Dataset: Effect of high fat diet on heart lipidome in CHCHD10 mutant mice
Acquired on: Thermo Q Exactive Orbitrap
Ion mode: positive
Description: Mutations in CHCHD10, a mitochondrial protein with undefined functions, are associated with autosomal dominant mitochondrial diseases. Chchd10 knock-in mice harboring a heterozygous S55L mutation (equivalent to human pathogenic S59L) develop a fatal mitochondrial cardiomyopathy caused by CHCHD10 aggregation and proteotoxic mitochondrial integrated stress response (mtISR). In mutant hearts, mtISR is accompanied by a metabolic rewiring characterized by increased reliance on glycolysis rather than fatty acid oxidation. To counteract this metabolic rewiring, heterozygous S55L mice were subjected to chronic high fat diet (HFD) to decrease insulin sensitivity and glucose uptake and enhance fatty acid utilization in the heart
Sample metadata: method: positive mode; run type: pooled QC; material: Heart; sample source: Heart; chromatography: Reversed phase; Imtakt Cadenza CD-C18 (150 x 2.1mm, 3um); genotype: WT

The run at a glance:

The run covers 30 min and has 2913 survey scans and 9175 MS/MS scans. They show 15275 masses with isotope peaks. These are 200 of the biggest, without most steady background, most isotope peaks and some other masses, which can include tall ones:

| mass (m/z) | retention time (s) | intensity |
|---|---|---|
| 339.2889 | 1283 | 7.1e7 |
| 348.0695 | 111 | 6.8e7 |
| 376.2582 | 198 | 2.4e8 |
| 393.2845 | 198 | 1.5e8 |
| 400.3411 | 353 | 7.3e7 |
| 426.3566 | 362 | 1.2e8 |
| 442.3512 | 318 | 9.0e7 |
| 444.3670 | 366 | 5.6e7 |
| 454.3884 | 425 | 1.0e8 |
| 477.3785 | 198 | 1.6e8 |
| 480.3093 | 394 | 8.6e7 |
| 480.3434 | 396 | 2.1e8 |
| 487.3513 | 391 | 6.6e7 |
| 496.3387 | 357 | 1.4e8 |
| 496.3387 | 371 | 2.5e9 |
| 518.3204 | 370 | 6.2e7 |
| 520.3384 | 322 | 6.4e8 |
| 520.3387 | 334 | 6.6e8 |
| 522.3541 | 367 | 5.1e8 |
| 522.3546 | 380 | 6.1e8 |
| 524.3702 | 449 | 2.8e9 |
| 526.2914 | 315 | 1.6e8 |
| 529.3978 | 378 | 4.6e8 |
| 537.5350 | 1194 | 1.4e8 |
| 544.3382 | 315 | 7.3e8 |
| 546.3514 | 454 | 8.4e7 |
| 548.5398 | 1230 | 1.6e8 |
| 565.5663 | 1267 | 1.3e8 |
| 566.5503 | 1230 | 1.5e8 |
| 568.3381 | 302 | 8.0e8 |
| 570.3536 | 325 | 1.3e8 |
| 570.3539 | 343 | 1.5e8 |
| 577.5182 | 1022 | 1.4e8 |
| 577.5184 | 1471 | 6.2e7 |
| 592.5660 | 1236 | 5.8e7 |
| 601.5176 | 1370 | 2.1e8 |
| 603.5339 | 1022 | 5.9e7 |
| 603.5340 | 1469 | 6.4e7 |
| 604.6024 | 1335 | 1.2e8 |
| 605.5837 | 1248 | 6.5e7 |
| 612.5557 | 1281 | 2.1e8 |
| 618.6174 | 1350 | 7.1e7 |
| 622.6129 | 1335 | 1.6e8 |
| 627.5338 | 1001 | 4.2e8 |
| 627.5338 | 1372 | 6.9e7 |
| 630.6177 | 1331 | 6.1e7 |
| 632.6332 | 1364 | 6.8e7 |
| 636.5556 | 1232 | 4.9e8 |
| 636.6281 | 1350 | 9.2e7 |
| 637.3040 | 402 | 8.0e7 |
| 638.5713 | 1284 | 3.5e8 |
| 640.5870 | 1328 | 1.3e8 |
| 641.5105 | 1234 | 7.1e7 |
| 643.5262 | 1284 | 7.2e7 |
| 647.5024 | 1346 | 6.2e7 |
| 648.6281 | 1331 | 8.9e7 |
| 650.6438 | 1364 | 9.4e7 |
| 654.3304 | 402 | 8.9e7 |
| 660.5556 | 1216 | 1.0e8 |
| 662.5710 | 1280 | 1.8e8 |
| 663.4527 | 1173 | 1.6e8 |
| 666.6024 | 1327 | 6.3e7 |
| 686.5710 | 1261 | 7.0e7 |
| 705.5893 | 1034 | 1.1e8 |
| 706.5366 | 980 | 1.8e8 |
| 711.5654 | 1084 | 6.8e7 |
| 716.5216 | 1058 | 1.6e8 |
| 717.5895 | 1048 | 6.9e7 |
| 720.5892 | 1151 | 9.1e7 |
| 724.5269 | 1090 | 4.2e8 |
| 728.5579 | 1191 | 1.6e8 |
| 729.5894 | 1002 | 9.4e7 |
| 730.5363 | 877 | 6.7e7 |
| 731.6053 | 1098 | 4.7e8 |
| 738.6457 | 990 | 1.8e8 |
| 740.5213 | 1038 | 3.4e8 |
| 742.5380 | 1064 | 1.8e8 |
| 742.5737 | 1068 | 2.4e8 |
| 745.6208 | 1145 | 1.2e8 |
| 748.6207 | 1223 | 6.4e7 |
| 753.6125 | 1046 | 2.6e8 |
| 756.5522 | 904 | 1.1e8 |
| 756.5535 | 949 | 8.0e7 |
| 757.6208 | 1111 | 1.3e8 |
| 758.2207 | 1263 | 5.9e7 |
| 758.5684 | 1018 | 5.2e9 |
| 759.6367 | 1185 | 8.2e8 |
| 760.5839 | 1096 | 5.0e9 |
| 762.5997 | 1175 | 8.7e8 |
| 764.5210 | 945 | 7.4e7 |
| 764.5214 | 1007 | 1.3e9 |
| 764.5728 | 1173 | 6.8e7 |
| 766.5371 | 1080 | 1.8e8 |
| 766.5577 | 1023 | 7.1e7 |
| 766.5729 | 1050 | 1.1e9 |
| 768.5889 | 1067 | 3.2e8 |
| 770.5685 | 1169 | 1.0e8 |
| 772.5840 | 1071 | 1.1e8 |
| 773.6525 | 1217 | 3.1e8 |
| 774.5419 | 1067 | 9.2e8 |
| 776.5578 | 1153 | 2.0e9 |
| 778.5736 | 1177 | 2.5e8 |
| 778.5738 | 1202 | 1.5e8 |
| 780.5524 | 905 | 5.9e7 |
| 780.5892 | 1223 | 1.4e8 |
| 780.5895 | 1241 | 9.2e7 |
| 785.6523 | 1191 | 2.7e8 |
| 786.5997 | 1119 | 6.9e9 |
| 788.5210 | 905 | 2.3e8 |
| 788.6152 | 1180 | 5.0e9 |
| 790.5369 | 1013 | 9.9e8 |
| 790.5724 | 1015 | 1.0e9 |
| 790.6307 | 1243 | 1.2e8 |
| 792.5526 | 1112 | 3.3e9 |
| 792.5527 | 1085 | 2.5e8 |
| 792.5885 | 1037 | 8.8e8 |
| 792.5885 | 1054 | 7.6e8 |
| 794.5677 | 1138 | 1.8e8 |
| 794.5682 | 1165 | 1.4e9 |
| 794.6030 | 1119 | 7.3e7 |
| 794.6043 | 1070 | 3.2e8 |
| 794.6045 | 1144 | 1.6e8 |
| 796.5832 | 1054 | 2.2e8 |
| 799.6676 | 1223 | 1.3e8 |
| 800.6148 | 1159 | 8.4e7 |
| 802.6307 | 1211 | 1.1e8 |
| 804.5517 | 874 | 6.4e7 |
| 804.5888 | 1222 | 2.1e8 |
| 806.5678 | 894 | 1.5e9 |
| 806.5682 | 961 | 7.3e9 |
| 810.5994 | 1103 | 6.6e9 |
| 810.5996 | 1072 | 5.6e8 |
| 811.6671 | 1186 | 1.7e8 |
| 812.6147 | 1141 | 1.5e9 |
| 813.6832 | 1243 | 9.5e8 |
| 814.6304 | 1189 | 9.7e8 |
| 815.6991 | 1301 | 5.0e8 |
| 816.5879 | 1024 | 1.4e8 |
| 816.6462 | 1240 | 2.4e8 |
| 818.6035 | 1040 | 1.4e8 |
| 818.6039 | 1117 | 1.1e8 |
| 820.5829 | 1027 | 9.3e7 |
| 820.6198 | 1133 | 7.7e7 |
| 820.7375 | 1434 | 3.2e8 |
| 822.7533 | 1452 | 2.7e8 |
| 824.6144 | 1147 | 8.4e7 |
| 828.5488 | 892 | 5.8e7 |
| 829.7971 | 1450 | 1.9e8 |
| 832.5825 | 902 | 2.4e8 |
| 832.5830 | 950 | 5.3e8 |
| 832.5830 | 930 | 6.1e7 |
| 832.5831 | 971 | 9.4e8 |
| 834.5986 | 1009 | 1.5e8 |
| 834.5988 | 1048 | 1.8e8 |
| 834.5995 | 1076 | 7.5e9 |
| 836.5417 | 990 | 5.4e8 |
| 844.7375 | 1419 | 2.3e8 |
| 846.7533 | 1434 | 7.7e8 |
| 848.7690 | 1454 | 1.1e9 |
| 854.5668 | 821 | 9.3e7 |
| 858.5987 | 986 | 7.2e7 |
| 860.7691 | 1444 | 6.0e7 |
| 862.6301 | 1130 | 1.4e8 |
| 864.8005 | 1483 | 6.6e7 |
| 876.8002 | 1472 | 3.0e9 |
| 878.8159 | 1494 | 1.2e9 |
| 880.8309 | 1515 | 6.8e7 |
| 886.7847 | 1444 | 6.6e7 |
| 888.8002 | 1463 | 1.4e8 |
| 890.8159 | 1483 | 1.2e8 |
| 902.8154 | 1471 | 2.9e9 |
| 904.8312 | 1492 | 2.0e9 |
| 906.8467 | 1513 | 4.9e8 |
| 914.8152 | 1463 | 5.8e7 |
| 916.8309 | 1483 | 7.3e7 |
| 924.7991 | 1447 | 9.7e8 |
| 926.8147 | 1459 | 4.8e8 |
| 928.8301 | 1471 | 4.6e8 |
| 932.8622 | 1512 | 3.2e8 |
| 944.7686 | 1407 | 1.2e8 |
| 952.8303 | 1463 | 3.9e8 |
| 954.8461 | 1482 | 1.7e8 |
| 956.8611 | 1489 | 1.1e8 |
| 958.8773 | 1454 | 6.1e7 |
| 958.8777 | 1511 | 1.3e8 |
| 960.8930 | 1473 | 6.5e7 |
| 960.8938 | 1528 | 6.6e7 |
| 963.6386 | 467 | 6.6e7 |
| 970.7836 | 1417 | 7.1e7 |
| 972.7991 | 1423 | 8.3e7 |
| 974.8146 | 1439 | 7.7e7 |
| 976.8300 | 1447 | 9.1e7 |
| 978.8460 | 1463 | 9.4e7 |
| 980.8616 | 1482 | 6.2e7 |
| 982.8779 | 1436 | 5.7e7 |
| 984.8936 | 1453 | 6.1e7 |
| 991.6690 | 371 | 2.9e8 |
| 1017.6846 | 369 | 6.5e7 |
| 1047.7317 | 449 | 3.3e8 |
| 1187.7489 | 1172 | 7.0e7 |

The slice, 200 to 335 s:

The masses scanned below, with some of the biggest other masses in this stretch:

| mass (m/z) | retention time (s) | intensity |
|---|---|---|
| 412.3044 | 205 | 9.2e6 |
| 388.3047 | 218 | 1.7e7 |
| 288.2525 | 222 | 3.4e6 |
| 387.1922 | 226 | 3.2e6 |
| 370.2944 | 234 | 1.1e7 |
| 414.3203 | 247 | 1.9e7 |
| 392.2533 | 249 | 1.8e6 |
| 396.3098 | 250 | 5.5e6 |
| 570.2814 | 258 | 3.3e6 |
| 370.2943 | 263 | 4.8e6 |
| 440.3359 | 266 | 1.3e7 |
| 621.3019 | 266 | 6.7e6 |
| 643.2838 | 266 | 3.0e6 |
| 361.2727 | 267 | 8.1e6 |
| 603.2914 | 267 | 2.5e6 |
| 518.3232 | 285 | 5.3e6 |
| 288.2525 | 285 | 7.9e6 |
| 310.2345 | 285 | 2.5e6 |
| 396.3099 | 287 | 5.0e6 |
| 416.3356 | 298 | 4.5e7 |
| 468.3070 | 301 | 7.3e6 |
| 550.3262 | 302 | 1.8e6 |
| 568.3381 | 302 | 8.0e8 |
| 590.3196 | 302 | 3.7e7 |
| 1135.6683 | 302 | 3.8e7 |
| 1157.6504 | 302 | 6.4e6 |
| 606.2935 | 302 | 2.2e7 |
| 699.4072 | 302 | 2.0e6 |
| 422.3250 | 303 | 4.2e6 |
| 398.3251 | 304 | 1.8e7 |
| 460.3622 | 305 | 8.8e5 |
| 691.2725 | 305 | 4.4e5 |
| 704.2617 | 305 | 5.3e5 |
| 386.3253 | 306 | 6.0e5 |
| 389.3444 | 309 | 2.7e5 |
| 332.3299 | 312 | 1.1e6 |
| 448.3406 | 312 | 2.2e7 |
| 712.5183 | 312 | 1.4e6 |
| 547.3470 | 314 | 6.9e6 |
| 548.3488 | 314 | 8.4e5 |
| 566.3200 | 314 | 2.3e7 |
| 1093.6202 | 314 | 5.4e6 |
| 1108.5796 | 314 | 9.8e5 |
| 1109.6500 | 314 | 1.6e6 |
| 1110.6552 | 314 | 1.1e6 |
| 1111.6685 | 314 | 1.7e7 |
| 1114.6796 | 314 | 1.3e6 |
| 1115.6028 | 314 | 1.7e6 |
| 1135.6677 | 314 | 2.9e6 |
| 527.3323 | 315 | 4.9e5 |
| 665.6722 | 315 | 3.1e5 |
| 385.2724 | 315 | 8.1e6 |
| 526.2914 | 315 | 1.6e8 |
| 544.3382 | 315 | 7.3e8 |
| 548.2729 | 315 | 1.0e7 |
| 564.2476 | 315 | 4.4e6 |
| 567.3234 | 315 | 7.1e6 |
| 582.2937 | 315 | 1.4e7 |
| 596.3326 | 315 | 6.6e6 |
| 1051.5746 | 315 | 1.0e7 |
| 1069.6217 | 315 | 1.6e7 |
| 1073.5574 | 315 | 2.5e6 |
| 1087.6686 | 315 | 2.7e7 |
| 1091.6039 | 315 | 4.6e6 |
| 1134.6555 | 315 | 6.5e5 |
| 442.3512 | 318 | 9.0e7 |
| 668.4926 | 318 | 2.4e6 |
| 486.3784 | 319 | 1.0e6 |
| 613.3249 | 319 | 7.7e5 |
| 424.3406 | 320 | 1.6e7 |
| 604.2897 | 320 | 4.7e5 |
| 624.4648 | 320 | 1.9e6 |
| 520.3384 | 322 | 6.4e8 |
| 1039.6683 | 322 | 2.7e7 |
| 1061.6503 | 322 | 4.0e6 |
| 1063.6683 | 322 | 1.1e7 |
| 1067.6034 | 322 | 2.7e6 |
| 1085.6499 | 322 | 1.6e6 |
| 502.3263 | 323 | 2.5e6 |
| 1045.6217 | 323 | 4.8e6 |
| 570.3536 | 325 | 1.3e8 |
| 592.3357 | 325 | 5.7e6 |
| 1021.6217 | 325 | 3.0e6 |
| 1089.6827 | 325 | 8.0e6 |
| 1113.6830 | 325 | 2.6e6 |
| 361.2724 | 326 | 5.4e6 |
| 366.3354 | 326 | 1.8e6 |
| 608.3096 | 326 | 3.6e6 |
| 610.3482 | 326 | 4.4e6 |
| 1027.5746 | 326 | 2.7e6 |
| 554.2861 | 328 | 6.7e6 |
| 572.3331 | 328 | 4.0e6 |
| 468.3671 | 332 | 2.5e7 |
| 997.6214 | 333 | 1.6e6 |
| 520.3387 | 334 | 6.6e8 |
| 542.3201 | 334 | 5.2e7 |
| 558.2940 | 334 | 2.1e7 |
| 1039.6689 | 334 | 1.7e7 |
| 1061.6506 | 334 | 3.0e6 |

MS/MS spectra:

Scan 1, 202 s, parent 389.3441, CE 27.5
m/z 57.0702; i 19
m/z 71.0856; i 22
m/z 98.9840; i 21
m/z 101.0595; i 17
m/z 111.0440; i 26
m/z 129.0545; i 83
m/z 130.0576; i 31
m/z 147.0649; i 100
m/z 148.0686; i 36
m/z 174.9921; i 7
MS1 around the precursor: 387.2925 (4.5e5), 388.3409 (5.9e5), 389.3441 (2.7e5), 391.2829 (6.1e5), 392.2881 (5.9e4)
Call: Likely Di(2-ethylhexyl) adipate, CCCCC(CC)COC(=O)CCCCC(=O)OCC(CC)CCCC (C22H42O4, [M+NH4]+). What was isolated is the M+1 isotope of that ion.

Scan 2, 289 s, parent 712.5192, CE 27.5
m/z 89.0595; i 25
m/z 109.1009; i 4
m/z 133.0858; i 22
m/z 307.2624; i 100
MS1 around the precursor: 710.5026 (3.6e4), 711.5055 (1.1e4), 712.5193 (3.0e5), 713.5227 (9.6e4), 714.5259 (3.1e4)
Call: Ion C36H74NO12+, likely [M+NH4]+ of C36H70O12; structure open.
Structure candidates for C36H70O12 [M+NH4]+, most likely first:
- CCCCCCC(O)CC=CCCCCCCCC(=O)OCCOCCOCCOCCOCCOCCOCCOCCOCCO (in silico) (0.16)
- something else (0.84)
Annotated peaks:
- 307.2624: C20H35O2+
- 133.0858: C6H13O3+
- 109.1009: C8H13+
- 89.0595: C4H9O2+

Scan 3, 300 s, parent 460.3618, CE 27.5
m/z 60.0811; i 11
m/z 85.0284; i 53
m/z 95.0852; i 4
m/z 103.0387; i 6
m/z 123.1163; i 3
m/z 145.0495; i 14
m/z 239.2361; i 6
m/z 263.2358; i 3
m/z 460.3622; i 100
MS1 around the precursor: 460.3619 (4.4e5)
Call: Level 3: CAR 18:0;O2 | C25H49NO6 | [M+H]+.
Annotated peaks:
- 460.3622: precursor
- 239.2361: C16H31O+
- 145.0495: C6H9O4+
- 123.1163: C9H15+
- 103.0387: C4H7O3+
- 95.0852: C7H11+
- 85.0284: C4H5O2+
- 60.0811: C3H10N+

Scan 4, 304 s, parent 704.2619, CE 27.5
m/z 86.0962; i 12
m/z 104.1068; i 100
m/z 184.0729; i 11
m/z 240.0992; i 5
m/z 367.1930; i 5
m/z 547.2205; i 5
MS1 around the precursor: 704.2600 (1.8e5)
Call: Small ions: 104.1068 C5H14NO+, 86.0962 C5H12N+. No formula scored well. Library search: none.

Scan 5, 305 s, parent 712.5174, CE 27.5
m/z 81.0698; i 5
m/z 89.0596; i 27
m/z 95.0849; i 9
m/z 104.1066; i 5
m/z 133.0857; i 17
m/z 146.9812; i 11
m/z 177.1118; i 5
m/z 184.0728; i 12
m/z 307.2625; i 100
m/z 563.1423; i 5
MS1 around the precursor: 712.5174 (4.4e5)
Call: Tentative composition C36H74NO12+.
Structure candidates for C36H70O12 [M+NH4]+, most likely first:
- CCCCCCC(O)CC=CCCCCCCCC(=O)OCCOCCOCCOCCOCCOCCOCCOCCOCCO (in silico) (0.16)
- something else (0.84)
Annotated peaks:
- 307.2625: C20H35O2+
- 177.1118: C8H17O4+
- 133.0857: C6H13O3+
- 95.0849: C7H11+
- 89.0596: C4H9O2+
- 81.0698: C6H9+

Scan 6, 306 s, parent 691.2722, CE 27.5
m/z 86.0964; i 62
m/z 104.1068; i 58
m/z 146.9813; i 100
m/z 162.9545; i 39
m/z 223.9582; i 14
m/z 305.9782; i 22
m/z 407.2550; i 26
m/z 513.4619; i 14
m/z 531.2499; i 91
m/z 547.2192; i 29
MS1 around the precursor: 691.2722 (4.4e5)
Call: Small ions: 104.1068 C5H14NO+, 86.0964 C5H12N+. No formula scored well. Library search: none.

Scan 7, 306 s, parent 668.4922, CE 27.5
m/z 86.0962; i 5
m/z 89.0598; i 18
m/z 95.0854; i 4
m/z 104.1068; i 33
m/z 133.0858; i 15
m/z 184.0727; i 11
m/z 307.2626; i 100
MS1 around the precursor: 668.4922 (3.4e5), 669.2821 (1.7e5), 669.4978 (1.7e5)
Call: Tentative composition C34H70NO11+.
Annotated peaks:
- 307.2626: C20H35O2+
- 133.0858: C6H13O3+
- 95.0854: C7H11+
- 89.0598: C4H9O2+

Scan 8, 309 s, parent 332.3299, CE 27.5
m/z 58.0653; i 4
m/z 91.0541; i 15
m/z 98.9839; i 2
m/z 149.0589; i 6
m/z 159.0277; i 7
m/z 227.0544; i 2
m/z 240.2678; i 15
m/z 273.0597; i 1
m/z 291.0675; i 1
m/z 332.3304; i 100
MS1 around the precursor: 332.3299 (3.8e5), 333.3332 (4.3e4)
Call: Likely Benzyl-dimethyl-tetradecylammonium, CCCCCCCCCCCCCC[N+](C)(C)Cc1ccccc1 or a close isomer (C23H42N, [M]+).
Annotated peaks:
- 332.3304: precursor
- 240.2678: C16H34N+ (loss of C7H8)
- 91.0541: C7H7+
- 58.0653: C3H8N+

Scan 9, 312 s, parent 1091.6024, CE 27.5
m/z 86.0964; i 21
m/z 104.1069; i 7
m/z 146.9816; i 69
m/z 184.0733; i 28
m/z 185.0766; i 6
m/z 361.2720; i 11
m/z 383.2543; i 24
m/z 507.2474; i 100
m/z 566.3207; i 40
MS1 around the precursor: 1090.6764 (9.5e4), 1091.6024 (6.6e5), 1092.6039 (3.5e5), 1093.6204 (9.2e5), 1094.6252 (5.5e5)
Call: Small ions: 104.1069 C5H14NO+, 86.0964 C5H12N+. No formula scored well. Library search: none.

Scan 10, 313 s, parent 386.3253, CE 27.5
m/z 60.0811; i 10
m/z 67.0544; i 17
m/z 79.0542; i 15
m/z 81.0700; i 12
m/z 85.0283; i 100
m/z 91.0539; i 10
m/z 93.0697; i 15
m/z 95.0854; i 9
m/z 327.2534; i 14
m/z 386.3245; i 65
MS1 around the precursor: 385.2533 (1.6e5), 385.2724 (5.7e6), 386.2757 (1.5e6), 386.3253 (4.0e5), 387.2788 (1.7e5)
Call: Tentative formulas, best first: C22H44NO4+, score 0.90. Assuming C22H44NO4+: assigned ions: 327.2534 C19H35O4+, 95.0854 C7H11+, 93.0697 C7H9+, 91.0539 C7H7+, 85.0283 C4H5O2+, 81.0700 C6H9+, 79.0542 C6H7+, 67.0544 C5H7+, 60.0811 C3H10N+. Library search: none. The spectrum may be mixed.

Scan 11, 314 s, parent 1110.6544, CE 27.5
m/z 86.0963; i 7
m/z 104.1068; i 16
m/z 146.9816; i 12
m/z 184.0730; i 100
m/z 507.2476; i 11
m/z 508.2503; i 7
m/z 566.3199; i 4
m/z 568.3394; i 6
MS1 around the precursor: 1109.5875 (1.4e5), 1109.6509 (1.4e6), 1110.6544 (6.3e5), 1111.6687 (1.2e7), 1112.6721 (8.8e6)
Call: Tentative composition C56H100N2NaO14P2+. What was isolated is the M+1 isotope of that ion.

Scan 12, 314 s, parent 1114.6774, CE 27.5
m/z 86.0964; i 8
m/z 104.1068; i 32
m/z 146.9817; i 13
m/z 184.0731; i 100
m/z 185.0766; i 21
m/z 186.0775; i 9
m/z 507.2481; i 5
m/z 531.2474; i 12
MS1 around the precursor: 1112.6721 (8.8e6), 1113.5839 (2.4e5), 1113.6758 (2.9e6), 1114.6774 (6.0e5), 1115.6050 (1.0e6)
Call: Small ions: 104.1068 C5H14NO+, 86.0964 C5H12N+. No formula scored well. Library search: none.

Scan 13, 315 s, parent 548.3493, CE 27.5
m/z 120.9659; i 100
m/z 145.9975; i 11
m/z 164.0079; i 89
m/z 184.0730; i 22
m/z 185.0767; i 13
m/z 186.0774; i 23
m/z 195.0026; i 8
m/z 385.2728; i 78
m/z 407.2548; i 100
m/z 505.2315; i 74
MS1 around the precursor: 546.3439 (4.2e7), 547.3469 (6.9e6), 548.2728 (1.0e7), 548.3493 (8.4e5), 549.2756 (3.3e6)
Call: No formula scored well. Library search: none. The spectrum may be mixed.

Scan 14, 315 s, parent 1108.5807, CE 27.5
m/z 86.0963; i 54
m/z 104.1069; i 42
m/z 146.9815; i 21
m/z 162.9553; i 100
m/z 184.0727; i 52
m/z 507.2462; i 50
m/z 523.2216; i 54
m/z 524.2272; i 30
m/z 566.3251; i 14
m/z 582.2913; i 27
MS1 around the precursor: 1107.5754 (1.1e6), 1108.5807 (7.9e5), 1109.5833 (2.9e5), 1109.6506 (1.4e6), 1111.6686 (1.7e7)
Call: Small ions: 104.1069 C5H14NO+, 86.0963 C5H12N+. No formula scored well. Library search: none.

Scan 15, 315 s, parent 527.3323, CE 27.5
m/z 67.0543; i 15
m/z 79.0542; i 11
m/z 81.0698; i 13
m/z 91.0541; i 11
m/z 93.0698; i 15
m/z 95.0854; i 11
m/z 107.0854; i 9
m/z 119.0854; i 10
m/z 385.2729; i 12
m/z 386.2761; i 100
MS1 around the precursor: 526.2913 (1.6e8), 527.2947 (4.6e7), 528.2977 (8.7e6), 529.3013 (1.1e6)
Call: Small ions: 119.0854 C9H11+, 107.0854 C8H11+, 95.0854 C7H11+, 93.0698 C7H9+, 91.0541 C7H7+, 81.0698 C6H9+, 79.0542 C6H7+, 67.0543 C5H7+. Tentative formulas, best first: C27H47N2O8+, score 0.49. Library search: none. The spectrum may be mixed.

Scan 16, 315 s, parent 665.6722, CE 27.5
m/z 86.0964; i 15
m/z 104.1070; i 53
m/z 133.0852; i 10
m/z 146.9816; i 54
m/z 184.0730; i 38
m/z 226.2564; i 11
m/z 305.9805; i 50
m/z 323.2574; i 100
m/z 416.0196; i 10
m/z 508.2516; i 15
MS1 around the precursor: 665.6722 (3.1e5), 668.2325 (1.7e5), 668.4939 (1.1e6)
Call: Small ions: 104.1070 C5H14NO+, 86.0964 C5H12N+. No formula scored well. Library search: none.

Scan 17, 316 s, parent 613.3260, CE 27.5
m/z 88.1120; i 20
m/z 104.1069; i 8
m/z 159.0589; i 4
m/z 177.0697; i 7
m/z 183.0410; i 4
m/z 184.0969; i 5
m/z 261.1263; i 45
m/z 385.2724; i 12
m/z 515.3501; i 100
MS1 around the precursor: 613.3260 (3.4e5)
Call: Precursor loses H3PO4 to 515.3501. Small ions: 104.1069 C5H14NO+, 88.1120 C5H14N+. No formula scored well. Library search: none.

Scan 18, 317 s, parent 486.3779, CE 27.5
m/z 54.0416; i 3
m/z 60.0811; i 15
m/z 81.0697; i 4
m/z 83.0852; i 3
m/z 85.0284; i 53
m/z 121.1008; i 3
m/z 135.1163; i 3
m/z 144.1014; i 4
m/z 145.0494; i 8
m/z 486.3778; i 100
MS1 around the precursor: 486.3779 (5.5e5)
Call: [M+H]+ of CAR 20:1;O2, C27H51NO6 (rule-based lipid annotation).
Annotated peaks:
- 486.3778: precursor
- 145.0494: C6H9O4+
- 144.1014: C7H14NO2+
- 135.1163: C10H15+
- 121.1008: C9H13+
- 85.0284: C4H5O2+
- 83.0852: C6H11+
- 81.0697: C6H9+
- 60.0811: C3H10N+

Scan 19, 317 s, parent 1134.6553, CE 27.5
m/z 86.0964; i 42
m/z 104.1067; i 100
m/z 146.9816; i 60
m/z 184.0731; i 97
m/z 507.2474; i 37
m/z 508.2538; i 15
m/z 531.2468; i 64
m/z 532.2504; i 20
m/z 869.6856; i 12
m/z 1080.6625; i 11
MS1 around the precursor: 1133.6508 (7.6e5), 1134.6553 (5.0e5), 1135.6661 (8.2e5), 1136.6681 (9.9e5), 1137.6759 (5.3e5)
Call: Small ions: 104.1067 C5H14NO+, 86.0964 C5H12N+. No formula scored well. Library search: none.

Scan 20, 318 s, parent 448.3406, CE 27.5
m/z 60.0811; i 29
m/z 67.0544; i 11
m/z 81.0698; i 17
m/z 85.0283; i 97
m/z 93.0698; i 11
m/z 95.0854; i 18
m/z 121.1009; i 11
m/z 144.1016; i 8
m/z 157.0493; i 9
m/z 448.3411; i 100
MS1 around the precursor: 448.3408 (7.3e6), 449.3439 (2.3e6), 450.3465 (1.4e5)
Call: Lipid CAR 20:4 (C27H45NO4, [M+H]+), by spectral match. Compound class: acylcarnitine.
Annotated peaks:
- 448.3411: precursor
- 157.0493: C7H9O4+
- 144.1016: C7H14NO2+
- 121.1009: C9H13+
- 95.0854: C7H11+
- 93.0698: C7H9+
- 85.0283: C4H5O2+
- 81.0698: C6H9+
- 67.0544: C5H7+
- 60.0811: C3H10N+

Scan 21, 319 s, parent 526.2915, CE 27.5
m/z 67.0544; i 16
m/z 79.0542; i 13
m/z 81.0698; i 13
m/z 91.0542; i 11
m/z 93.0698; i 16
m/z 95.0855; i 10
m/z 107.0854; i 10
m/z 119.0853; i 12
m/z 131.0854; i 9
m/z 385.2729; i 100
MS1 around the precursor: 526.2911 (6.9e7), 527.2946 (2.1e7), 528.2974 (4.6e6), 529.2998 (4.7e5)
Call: Level 3: LPE 22:6 | C27H44NO7P | [M+H]+.
Annotated peaks:
- 385.2729: C25H37O3+
- 131.0854: C10H11+
- 119.0853: C9H11+
- 107.0854: C8H11+
- 95.0855: C7H11+
- 93.0698: C7H9+
- 91.0542: C7H7+
- 81.0698: C6H9+
- 79.0542: C6H7+
- 67.0544: C5H7+

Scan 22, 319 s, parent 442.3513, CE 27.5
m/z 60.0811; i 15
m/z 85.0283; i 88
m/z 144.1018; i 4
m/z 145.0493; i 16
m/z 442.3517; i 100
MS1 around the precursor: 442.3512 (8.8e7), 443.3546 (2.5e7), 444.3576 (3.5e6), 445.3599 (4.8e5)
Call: Fragments are those of a acylcarnitine. Mass fits CAR 18:1;O, C25H47NO5, as [M+H]+.
Annotated peaks:
- 442.3517: precursor
- 145.0493: C6H9O4+
- 144.1018: C7H14NO2+
- 85.0283: C4H5O2+
- 60.0811: C3H10N+

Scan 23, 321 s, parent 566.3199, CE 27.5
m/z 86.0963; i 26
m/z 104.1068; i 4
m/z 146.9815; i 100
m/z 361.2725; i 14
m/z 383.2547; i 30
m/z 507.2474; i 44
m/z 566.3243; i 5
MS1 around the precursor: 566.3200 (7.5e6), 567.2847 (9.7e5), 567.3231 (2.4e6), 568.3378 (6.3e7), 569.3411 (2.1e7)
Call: Likely the lipid LPC 20:4 (C28H50NO7P, [M+Na]+).
Annotated peaks:
- 566.3243: precursor
- 507.2474: C25H41NaO7P+ (loss of C3H9N)
- 146.9815: C2H5NaO4P+
- 104.1068: C5H14NO+
- 86.0963: C5H12N+

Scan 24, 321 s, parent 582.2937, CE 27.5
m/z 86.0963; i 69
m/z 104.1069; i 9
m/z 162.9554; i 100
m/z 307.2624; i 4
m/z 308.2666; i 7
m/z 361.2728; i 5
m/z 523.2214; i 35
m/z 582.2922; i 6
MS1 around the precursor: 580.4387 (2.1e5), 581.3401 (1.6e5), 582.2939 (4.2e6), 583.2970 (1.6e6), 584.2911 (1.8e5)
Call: Elutes with scan 23, and the two masses fit one molecule, C28H50NO7P, as [M+Na]+ there and [M+K]+ here. That would make the ion C28H50KNO7P+.
Annotated peaks:
- 582.2922: precursor
- 523.2214: C25H41KO7P+ (loss of C3H9N)
- 361.2728: C23H37O3+
- 307.2624: C20H35O2+
- 162.9554: C2H5KO4P+
- 104.1069: C5H14NO+
- 86.0963: C5H12N+

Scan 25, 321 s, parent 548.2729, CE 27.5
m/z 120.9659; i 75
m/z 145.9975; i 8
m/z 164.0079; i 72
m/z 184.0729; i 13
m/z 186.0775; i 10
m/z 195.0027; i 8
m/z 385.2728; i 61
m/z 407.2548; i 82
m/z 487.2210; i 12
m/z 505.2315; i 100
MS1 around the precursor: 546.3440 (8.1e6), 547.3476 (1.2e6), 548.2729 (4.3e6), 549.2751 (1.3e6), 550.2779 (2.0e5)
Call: Appears at about the same time as scan 21, and the two masses fit one molecule, C27H44NO7P, as [M+H]+ there and [M+Na]+ here. So this ion is probably C27H44NNaO7P+.
Annotated peaks:
- 505.2315: C25H39NaO7P+ (loss of C2H5N)
- 487.2210: C25H37NaO6P+ (loss of C2H7NO)
- 407.2548: C25H36NaO3+
- 385.2728: C25H37O3+
- 195.0027: C3H9NaO6P+
- 164.0079: C2H8NNaO4P+
- 145.9975: C2H6NNaO3P+

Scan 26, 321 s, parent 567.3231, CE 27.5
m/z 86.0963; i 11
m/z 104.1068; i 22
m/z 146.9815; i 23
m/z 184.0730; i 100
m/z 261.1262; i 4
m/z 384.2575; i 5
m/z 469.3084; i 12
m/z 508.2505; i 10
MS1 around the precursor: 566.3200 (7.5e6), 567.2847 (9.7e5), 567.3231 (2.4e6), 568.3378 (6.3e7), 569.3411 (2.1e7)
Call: The ion is C28H50NNaO7P+. Class: Glycerophospholipids. What was isolated is the M+1 isotope of that ion.

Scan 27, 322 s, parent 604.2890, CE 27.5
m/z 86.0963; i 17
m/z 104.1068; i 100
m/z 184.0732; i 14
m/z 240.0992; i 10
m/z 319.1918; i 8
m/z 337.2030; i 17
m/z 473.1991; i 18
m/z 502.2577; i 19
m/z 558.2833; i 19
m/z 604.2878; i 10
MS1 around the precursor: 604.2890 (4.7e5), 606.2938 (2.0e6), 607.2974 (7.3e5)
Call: Precursor loses CH2O2 to 558.2833. Small ions: 104.1068 C5H14NO+, 86.0963 C5H12N+. No formula scored well. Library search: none.

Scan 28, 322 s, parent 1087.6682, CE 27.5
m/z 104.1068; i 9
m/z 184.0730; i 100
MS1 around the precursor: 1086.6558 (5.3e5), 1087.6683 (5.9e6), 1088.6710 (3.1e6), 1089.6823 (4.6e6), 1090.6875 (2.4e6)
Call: Tentative composition C56H101N2O14P2+.
Annotated peaks:
- 104.1068: C5H14NO+

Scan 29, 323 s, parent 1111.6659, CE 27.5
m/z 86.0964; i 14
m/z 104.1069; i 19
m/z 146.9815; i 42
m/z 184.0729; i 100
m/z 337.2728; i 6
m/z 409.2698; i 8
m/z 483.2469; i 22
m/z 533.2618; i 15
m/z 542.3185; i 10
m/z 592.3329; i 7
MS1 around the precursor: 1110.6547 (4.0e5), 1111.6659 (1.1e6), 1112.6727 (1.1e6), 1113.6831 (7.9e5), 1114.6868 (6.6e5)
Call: Small ions: 104.1069 C5H14NO+, 86.0964 C5H12N+. No formula scored well. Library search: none.

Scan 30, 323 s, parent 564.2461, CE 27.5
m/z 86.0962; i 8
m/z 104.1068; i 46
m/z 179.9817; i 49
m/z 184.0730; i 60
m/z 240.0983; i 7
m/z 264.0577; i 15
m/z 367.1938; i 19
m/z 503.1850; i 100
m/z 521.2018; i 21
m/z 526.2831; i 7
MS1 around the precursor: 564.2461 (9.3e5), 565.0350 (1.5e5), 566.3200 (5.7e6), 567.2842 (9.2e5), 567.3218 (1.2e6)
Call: Comes out with scan 21, and together they fit one molecule, C27H44NO7P, as [M+H]+ there and [M+K]+ here. Without that clue: Small ions: 104.1068 C5H14NO+, 86.0962 C5H12N+. Tentative formulas, best first: C27H44KNO7P+, score 0.08. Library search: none.

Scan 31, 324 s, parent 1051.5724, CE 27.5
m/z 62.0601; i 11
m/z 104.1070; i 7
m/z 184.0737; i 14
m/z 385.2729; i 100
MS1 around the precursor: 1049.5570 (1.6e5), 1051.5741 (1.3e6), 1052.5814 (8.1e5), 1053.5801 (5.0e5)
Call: Comes out with scan 21, and together they fit one molecule, C27H44NO7P, as [M+H]+ there and [2M+H]+ here. The ion is then C54H89N2O14P2+.
Annotated peaks:
- 104.1070: C5H14NO+
- 62.0601: C2H8NO+

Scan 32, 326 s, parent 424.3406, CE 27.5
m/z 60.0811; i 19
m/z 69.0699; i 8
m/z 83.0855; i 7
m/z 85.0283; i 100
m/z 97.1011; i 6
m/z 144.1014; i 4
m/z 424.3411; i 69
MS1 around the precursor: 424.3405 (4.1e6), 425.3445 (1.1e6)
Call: The ion is C25H46NO4+. Class: Fatty Acyls.
Annotated peaks:
- 424.3411: precursor
- 144.1014: C7H14NO2+
- 97.1011: C7H13+
- 85.0283: C4H5O2+
- 83.0855: C6H11+
- 69.0699: C5H9+
- 60.0811: C3H10N+

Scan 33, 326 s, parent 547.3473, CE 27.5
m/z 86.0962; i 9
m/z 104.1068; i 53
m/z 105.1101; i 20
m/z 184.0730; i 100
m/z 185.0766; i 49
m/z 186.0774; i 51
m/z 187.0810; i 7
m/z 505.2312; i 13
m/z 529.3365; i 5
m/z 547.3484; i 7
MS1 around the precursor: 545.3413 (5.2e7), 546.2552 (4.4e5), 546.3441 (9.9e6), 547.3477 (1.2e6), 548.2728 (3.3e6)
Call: Small ions: 104.1068 C5H14NO+, 86.0962 C5H12N+. No formula scored well. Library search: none.

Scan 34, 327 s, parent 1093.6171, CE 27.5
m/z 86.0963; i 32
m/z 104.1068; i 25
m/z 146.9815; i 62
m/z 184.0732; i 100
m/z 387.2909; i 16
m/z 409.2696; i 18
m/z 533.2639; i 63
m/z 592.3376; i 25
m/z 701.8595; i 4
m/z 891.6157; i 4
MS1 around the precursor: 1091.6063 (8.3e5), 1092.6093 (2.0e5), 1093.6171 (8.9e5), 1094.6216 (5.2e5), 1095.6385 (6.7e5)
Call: Small ions: 104.1068 C5H14NO+, 86.0963 C5H12N+. No formula scored well. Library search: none.

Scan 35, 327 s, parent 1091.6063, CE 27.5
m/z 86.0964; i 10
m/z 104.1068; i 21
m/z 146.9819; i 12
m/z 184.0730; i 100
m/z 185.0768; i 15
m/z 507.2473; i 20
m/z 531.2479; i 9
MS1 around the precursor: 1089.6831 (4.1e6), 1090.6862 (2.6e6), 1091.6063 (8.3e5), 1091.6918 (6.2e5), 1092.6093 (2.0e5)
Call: Small ions: 104.1068 C5H14NO+, 86.0964 C5H12N+. No formula scored well. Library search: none.

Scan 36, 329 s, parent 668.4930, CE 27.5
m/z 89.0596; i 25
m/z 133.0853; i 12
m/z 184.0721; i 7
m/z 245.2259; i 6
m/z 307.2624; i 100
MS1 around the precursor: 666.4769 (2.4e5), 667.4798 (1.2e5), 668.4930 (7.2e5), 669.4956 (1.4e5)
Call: Ion C34H70NO11+, likely [M+NH4]+ of C34H66O11; structure open.
Structure candidates for C34H66O11 [M+NH4]+, most likely first:
- CCCCCCC(O)CC=CCCCCCCCC(=O)OCCOCCOCCOCCOCCOCCOCCOCCO (in silico) (0.12)
- something else (0.88)
Annotated peaks:
- 307.2624: C20H35O2+
- 245.2259: C18H29+
- 133.0853: C6H13O3+
- 89.0596: C4H9O2+

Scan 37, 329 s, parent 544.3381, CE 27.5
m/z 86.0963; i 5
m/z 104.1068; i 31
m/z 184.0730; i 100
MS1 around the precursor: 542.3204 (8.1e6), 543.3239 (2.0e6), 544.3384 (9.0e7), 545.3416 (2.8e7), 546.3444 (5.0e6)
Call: Comes out with scan 23, and together they fit one molecule, C28H50NO7P, as [M+Na]+ there and [M+H]+ here. Level 3: LPC 20:4 | C28H50NO7P | [M+H]+.
Annotated peaks:
- 104.1068: C5H14NO+
- 86.0963: C5H12N+

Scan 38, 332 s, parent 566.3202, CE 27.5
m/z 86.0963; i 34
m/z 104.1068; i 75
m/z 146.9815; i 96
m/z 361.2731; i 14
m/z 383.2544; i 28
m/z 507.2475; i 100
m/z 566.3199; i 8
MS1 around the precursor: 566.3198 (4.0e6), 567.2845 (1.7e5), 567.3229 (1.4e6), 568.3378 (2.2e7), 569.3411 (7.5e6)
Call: Ion C28H50NNaO7P+, likely [M+Na]+ of C28H50NO7P; structure open. Class: Glycerophospholipids.
Annotated peaks:
- 566.3199: precursor
- 507.2475: C25H41NaO7P+ (loss of C3H9N)
- 361.2731: C23H37O3+
- 146.9815: C2H5NaO4P+
- 104.1068: C5H14NO+
- 86.0963: C5H12N+

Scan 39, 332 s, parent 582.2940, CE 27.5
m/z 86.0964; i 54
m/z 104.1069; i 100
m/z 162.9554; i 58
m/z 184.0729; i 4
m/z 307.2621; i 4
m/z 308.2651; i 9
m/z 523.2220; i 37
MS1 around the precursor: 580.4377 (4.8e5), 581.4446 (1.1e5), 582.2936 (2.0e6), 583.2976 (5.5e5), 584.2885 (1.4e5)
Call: Appears at about the same time as scan 23, and together they fit one molecule, C28H50NO7P, as [M+Na]+ there and [M+K]+ here. That would make the ion C28H50KNO7P+.
Annotated peaks:
- 523.2220: C25H41KO7P+ (loss of C3H9N)
- 307.2621: C20H35O2+
- 162.9554: C2H5KO4P+
- 104.1069: C5H14NO+
- 86.0964: C5H12N+

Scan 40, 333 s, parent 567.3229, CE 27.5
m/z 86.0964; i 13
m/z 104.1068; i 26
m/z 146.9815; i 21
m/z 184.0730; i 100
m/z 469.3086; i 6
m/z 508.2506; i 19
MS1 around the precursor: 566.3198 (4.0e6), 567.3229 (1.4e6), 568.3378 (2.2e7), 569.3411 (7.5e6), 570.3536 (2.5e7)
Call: Tentative composition C28H50NNaO7P+. What was isolated is the M+1 isotope of that ion.

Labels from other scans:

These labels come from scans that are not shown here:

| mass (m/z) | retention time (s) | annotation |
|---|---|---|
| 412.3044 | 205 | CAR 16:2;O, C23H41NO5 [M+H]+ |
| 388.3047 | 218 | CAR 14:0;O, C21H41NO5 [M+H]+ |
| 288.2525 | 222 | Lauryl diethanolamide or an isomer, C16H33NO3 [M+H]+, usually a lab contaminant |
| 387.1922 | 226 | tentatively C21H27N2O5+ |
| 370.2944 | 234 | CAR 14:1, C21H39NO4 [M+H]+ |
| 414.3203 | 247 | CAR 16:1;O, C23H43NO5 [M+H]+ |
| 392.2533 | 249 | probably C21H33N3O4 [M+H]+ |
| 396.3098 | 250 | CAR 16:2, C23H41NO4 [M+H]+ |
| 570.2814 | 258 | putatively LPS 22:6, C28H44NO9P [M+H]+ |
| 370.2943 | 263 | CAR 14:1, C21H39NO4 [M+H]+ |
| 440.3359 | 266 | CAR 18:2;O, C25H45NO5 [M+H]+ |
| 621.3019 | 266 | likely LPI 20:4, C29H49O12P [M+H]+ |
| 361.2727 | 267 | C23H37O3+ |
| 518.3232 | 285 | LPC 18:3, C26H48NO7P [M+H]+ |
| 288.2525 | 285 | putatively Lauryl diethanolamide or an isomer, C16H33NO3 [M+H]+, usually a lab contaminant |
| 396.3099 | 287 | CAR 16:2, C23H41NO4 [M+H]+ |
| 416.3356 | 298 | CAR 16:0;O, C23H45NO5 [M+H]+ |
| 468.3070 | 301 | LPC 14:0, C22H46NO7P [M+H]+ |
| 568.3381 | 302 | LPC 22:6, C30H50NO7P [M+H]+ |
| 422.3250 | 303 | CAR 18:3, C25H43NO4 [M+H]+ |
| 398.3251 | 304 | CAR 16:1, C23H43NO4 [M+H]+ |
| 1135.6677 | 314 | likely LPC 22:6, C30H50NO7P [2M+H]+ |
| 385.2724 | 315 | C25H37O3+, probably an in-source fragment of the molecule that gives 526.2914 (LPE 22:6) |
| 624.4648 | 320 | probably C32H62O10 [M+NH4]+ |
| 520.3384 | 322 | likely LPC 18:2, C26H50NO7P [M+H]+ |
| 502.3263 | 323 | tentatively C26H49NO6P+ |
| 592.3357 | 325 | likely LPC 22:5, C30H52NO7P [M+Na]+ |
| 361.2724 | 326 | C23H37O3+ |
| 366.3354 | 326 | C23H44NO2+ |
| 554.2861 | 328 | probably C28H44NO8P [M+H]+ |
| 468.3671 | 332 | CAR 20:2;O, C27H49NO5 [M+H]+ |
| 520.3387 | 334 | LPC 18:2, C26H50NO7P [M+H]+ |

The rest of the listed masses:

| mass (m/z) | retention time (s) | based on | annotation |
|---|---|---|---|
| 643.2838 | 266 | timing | probably [M+Na]+ of the molecule that gives 621.3019 (likely LPI 20:4) |
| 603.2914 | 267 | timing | probably [M+H-H2O]+ of the molecule that gives 621.3019 (likely LPI 20:4) |
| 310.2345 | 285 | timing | probably [M+Na]+ of the molecule that gives 288.2525 (putatively Lauryl diethanolamide or an isomer), usually a lab contaminant |
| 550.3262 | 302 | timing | probably [M+H-H2O]+ of the molecule that gives 568.3381 (LPC 22:6) |
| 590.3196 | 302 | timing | probably [M+Na]+ of the molecule that gives 568.3381 (LPC 22:6) |
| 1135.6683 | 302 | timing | probably [2M+H]+ of the molecule that gives 568.3381 (LPC 22:6) |
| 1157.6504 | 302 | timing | probably [2M+Na]+ of the molecule that gives 568.3381 (LPC 22:6) |
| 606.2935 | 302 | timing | probably [M+K]+ of the molecule that gives 568.3381 (LPC 22:6) |
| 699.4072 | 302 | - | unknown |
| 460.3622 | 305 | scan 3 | CAR 18:0;O2, C25H49NO6 [M+H]+ |
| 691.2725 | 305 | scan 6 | unknown |
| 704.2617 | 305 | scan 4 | unknown |
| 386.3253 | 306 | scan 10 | unknown |
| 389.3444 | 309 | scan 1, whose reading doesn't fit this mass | unknown |
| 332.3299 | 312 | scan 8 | likely Benzyl-dimethyl-tetradecylammonium or an isomer, C23H42N [M]+, usually a lab contaminant |
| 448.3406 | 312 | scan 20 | putatively CAR 20:4, C27H45NO4 [M+H]+ |
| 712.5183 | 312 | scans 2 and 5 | probably C36H70O12 [M+NH4]+ |
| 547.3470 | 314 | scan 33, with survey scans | probably an isotope peak of 544.3382 |
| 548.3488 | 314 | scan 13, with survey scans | probably an isotope peak of 544.3382 |
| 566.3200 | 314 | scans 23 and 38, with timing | probably [M+Na]+ of the molecule that gives 544.3382 (LPC 20:4) |
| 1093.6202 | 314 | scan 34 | unknown |
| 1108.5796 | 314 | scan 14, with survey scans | probably an isotope peak of 1107.5752 |
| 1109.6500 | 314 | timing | probably [2M+Na]+ of the molecule that gives 544.3382 (LPC 20:4) |
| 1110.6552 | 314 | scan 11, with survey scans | probably an isotope peak of 1109.6500 |
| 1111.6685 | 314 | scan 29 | unknown |
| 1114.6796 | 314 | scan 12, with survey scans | probably an isotope peak of 1111.6685 |
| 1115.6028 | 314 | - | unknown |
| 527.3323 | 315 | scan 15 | unknown |
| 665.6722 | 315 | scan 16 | unknown |
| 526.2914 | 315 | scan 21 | LPE 22:6, C27H44NO7P [M+H]+ |
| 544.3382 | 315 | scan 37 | LPC 20:4, C28H50NO7P [M+H]+ |
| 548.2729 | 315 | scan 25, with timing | probably [M+Na]+ of the molecule that gives 526.2914 (LPE 22:6) |
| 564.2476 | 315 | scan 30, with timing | probably [M+K]+ of the molecule that gives 526.2914 (LPE 22:6) |
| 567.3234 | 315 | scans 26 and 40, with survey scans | probably an isotope peak of 566.3200 |
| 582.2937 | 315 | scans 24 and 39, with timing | probably [M+K]+ of the molecule that gives 544.3382 (LPC 20:4) |
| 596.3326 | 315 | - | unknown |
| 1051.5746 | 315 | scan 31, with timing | probably [2M+H]+ of the molecule that gives 526.2914 (LPE 22:6) |
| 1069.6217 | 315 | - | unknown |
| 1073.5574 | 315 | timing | probably [2M+Na]+ of the molecule that gives 526.2914 (LPE 22:6) |
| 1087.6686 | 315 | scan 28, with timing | probably [2M+H]+ of the molecule that gives 544.3382 (LPC 20:4) |
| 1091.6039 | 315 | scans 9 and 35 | unknown |
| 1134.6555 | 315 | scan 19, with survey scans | probably an isotope peak of 1133.6509 |
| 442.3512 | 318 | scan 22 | CAR 18:1;O, C25H47NO5 [M+H]+ |
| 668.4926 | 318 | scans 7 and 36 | probably C34H66O11 [M+NH4]+ |
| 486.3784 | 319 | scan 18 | CAR 20:1;O2, C27H51NO6 [M+H]+ |
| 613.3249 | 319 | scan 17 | unknown |
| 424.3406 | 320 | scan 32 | C25H46NO4+ |
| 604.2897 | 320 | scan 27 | unknown |
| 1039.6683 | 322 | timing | probably [2M+H]+ of the molecule that gives 520.3384 (likely LPC 18:2) |
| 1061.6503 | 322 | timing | probably [2M+Na]+ of the molecule that gives 520.3384 (likely LPC 18:2) |
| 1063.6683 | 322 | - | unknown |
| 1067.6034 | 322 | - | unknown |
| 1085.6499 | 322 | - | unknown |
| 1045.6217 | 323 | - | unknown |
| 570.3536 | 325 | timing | probably [M+H]+ of the molecule that gives 592.3357 (likely LPC 22:5) |
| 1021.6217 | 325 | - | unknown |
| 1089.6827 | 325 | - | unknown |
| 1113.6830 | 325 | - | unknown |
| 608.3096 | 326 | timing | probably [M+K]+ of the molecule that gives 592.3357 (likely LPC 22:5) |
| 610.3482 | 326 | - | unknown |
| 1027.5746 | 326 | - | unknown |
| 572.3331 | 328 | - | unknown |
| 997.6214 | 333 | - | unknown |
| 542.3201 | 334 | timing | probably [M+Na]+ of the molecule that gives 520.3387 (LPC 18:2) |
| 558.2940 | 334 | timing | probably [M+K]+ of the molecule that gives 520.3387 (LPC 18:2) |
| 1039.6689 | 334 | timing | probably [2M+H]+ of the molecule that gives 520.3387 (LPC 18:2) |
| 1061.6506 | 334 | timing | probably [2M+Na]+ of the molecule that gives 520.3387 (LPC 18:2) |

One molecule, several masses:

- At 266 s, 3 masses probably come from one molecule, likely LPI 20:4 (C29H49O12P): 621.3019 [M+H]+, 643.2838 [M+Na]+ and 603.2914 [M+H-H2O]+.
- At 285 s, 2 masses probably come from one molecule, putatively Lauryl diethanolamide or an isomer (C16H33NO3), usually a lab contaminant: 288.2525 [M+H]+ and 310.2345 [M+Na]+.
- At 302 s, 6 masses probably come from one molecule, LPC 22:6 (C30H50NO7P): 568.3381 [M+H]+, 590.3196 [M+Na]+, 606.2935 [M+K]+, 550.3262 [M+H-H2O]+, 1135.6683 [2M+H]+ and 1157.6504 [2M+Na]+.
- At 315 s, 5 masses probably come from one molecule, LPC 20:4 (C28H50NO7P): 544.3382 [M+H]+, 566.3200 [M+Na]+, 582.2937 [M+K]+, 1087.6686 [2M+H]+ and 1109.6500 [2M+Na]+.
- At 315 s, 6 masses probably come from one molecule, LPE 22:6 (C27H44NO7P): 526.2914 [M+H]+, 548.2729 [M+Na]+, 564.2476 [M+K]+, 1051.5746 [2M+H]+, 1073.5574 [2M+Na]+ and 385.2724 fragment.
- At 322 s, 3 masses probably come from one molecule, likely LPC 18:2 (C26H50NO7P): 520.3384 [M+H]+, 1039.6683 [2M+H]+ and 1061.6503 [2M+Na]+.
- At 325 s, 3 masses probably come from one molecule, likely LPC 22:5 (C30H52NO7P): 592.3357 [M+Na]+, 570.3536 [M+H]+ and 608.3096 [M+K]+.
- At 334 s, 5 masses probably come from one molecule, LPC 18:2 (C26H50NO7P): 520.3387 [M+H]+, 542.3201 [M+Na]+, 558.2940 [M+K]+, 1039.6689 [2M+H]+ and 1061.6506 [2M+Na]+.